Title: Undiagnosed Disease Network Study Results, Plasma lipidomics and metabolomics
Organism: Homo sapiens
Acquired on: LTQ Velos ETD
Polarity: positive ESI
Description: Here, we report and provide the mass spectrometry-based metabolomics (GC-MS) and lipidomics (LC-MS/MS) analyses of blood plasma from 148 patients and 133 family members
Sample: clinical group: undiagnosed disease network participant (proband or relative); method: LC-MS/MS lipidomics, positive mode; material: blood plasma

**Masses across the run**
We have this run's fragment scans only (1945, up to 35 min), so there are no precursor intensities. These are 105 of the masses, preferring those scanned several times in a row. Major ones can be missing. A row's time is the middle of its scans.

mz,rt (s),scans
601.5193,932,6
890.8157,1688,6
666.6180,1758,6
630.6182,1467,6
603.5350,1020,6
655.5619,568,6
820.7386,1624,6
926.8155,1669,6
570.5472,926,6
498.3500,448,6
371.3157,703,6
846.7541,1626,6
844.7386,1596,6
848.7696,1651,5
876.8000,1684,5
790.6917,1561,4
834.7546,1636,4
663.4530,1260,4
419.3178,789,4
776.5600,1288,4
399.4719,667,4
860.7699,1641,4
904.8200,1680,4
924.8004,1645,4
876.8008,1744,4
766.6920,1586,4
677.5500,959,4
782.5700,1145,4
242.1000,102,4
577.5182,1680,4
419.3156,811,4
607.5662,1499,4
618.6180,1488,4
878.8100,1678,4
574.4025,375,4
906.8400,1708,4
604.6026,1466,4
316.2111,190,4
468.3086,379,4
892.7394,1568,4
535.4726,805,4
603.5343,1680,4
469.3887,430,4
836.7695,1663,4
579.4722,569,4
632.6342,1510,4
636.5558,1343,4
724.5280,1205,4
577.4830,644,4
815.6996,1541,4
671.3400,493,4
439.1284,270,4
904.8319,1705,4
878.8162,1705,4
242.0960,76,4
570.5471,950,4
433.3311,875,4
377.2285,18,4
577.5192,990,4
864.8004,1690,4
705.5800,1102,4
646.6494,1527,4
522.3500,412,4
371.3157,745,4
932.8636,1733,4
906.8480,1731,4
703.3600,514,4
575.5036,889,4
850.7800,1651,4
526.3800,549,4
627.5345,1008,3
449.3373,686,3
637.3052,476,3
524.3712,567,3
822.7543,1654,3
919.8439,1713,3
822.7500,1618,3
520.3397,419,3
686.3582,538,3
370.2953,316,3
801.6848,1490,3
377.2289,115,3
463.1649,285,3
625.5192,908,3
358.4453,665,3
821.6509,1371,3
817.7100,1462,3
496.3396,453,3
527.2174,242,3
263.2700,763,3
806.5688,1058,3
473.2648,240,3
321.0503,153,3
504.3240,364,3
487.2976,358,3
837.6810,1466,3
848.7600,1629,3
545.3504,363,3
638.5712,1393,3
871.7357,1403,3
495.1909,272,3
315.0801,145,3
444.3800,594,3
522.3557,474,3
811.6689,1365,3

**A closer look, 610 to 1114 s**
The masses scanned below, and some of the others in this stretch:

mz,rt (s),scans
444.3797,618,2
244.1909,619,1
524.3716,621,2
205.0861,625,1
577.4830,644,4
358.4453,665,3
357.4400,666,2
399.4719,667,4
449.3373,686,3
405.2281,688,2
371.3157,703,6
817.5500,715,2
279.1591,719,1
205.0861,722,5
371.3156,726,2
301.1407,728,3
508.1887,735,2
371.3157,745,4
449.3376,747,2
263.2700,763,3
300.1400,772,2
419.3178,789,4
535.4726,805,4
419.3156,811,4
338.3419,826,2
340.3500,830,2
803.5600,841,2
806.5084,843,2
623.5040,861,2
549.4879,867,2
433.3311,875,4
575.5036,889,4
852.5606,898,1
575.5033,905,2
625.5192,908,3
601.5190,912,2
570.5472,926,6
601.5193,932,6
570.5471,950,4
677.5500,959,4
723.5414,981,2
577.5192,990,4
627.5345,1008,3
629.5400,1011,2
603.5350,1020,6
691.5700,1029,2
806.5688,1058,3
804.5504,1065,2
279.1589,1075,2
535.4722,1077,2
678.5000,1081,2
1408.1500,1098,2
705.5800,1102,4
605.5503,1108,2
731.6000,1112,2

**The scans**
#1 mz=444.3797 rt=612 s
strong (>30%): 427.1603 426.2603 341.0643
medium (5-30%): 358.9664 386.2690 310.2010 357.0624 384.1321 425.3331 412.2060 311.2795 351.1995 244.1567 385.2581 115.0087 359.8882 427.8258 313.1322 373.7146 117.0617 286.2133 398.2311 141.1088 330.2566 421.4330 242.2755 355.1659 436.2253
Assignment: Reads as siloxane background ion. A better scan would help confirm this. Confidence 0.93.

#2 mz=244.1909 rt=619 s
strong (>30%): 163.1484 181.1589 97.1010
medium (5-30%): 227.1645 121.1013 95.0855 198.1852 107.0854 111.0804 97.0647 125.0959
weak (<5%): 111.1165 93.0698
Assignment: Composition C13H26NO3+; not identified further. Confidence 1.00.

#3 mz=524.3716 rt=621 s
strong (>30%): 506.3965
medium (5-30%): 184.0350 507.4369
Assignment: Composition C26H55NO7P+; not identified further. A better scan would help confirm this. Some main peaks are unassigned, so the spectrum may be mixed.

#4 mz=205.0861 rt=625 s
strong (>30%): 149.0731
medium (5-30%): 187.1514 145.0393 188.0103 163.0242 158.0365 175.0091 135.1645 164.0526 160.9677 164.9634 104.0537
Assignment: Ion formula probably C12H13O3+. A better scan would help confirm this. Some main peaks are unassigned, so the spectrum may be mixed.

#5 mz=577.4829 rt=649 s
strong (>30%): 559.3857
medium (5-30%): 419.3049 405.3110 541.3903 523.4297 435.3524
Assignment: Composition C36H65O5+; not identified further. A better scan would help confirm this. Some main peaks are unassigned, so the spectrum may be mixed.

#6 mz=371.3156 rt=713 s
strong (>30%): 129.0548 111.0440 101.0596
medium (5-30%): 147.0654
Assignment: Tentatively Di(2-ethylhexyl) adipate, CCCCC(CC)COC(=O)CCCCC(=O)OCC(CC)CCCC (C22H42O4, [M+H]+). Confidence 0.67. Likely class: Fatty Acyls.
Candidates for C22H42O4 [M+H]+, with the chance of each: Di(2-ethylhexyl) adipate, CCCCC(CC)COC(=O)CCCCC(=O)OCC(CC)CCCC: 67%; Dioctyl adipate, CCCCCCCCOC(=O)CCCCC(=O)OCCCCCCCC: 11%; not listed: 22%

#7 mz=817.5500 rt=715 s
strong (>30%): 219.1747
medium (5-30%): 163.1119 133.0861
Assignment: By mass alone: 163.1119 C11H15O+, 133.0861 C6H13O3+. No confident formula. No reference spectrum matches.

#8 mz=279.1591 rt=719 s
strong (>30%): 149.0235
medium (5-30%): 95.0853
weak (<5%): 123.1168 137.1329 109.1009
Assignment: C16H23O4+; most likely C16H22O4 as [M+H]+. No structure assigned. Confidence 0.98. Likely class: Benzene and substituted derivatives.

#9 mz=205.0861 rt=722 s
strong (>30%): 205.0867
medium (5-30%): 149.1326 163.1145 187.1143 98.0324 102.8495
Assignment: Ion formula probably C12H13O3+.

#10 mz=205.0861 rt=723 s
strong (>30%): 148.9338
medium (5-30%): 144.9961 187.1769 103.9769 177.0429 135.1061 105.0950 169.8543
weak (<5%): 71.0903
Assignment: Ion formula probably C12H13O3+. A better scan would help confirm this. Some main peaks are unassigned, so the spectrum may be mixed.

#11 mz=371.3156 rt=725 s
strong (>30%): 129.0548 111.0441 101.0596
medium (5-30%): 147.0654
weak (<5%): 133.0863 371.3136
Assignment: Tentatively Di(2-ethylhexyl) adipate, CCCCC(CC)COC(=O)CCCCC(=O)OCC(CC)CCCC (C22H42O4, [M+H]+). Confidence 0.67. Likely class: Fatty Acyls.
Candidates for C22H42O4 [M+H]+, with the chance of each: Di(2-ethylhexyl) adipate, CCCCC(CC)COC(=O)CCCCC(=O)OCC(CC)CCCC: 67%; Dioctyl adipate, CCCCCCCCOC(=O)CCCCC(=O)OCCCCCCCC: 11%; not listed: 22%

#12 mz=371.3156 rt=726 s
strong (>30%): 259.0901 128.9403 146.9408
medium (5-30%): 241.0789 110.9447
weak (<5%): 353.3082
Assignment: Composition C22H43O4+; not identified further. A better scan would help confirm this. Some main peaks are unassigned, so the spectrum may be mixed.

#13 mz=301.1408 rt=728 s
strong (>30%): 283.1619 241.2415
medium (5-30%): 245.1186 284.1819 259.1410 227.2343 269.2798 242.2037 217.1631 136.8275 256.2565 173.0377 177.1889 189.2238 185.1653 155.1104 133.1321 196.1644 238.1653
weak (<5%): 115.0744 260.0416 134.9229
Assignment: Ion formula probably C16H22NaO4+. Some main peaks are unassigned, so the spectrum may be mixed.

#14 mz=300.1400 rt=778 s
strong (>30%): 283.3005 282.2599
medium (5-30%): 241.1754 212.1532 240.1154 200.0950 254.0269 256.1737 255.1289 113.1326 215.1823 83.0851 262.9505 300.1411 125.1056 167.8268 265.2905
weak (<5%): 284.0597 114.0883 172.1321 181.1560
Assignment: By mass alone: 113.1326 C8H17+, 83.0851 C6H11+. No confident formula. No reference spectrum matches.

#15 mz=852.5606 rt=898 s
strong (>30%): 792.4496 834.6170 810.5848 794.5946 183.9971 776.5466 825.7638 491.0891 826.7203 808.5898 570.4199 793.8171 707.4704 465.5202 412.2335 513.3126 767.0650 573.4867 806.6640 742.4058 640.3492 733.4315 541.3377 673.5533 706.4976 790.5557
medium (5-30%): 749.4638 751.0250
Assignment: Ion formula probably C43H83NO13P+. Another ion of the same compound would help confirm this.

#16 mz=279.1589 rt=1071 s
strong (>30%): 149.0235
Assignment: C16H23O4+; most likely C16H22O4 as [M+H]+. No structure assigned. Confidence 0.82. Likely class: Benzene and substituted derivatives.
Candidates for C16H22O4 [M+H]+, with the chance of each: Dibutyl phthalate, CCCCOC(=O)c1ccccc1C(=O)OCCCC: 27%; Diisobutyl phthalate, CC(C)COC(=O)c1ccccc1C(=O)OCC(C)C: 6%; Octyl hydrogen phthalate, CCCCCCCCOC(=O)c1ccccc1C(=O)O: 6%; not listed: 61%

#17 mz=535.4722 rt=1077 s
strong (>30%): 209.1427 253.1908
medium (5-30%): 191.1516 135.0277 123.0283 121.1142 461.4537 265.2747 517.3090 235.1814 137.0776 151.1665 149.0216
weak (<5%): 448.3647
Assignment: Composition C34H63O4+; not identified further. A better scan would help confirm this. Some main peaks are unassigned, so the spectrum may be mixed.

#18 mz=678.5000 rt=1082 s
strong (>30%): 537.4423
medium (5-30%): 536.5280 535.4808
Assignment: Ion formula probably C44H69ClNO2+. A better scan would help confirm this. Confidence 0.70.

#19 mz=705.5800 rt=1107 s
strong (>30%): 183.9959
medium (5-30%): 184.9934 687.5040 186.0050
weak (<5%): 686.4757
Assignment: Ion formula probably C40H82O7P+. A better scan would help confirm this. Some main peaks are unassigned, so the spectrum may be mixed.

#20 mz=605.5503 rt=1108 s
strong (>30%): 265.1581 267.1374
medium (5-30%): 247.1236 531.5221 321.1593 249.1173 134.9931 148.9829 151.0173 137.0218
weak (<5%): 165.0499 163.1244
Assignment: Composition C39H73O4+; not identified further. A better scan would help confirm this.

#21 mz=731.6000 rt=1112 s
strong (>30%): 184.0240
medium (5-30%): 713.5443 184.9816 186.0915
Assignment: Ion formula probably C41H82N2O6P+. The selected precursor is its M+2 isotope peak.

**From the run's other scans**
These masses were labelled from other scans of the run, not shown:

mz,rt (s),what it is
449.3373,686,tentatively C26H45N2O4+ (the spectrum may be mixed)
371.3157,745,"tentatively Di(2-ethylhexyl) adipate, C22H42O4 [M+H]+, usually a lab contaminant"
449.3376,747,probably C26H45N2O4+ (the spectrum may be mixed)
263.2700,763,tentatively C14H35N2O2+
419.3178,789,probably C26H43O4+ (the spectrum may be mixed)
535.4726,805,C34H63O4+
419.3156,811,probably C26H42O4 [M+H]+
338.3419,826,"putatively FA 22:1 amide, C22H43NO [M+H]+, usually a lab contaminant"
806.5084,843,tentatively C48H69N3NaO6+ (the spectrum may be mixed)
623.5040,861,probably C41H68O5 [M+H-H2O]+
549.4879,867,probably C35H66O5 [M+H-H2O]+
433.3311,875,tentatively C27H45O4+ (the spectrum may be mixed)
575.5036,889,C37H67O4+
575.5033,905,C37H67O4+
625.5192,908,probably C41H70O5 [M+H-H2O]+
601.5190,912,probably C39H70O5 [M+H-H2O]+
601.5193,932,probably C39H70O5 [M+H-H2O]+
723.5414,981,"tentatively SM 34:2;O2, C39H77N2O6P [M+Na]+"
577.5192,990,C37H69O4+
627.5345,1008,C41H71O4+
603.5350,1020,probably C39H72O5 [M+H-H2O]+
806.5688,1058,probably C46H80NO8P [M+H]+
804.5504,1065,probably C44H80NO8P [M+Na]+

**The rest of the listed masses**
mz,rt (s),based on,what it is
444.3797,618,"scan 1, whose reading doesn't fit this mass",unknown
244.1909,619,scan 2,C13H26NO3+
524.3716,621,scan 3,probably C26H55NO7P+ (the spectrum may be mixed)
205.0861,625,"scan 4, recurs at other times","tentatively C12H13O3+ (the spectrum may be mixed) (perhaps background, or a peak's tail)"
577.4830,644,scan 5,probably C36H65O5+ (the spectrum may be mixed)
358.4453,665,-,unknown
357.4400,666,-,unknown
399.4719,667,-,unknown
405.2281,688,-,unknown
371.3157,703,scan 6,"tentatively Di(2-ethylhexyl) adipate, C22H42O4 [M+H]+, usually a lab contaminant"
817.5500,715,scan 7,unknown
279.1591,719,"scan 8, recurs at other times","probably C16H22O4 [M+H]+ (perhaps background, or a peak's tail)"
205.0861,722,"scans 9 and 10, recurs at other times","tentatively C12H13O3+ (perhaps background, or a peak's tail)"
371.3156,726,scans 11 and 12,"tentatively Di(2-ethylhexyl) adipate, C22H42O4 [M+H]+, usually a lab contaminant"
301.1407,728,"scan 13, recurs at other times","tentatively C16H22NaO4+ (the spectrum may be mixed) (perhaps background, or a peak's tail)"
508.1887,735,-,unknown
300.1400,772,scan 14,unknown
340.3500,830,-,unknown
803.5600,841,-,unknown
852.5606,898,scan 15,tentatively C43H83NO13P+
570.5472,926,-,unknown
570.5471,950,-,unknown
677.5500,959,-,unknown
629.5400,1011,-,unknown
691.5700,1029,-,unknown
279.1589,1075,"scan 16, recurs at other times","probably C16H22O4 [M+H]+ (perhaps background, or a peak's tail)"
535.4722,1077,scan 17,probably C34H63O4+ (the spectrum may be mixed)
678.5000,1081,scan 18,tentatively C44H69ClNO2+
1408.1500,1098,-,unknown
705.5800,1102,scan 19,tentatively C40H82O7P+ (the spectrum may be mixed)
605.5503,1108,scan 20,probably C39H73O4+
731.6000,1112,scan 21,perhaps an isotope peak of C41H82N2O6P+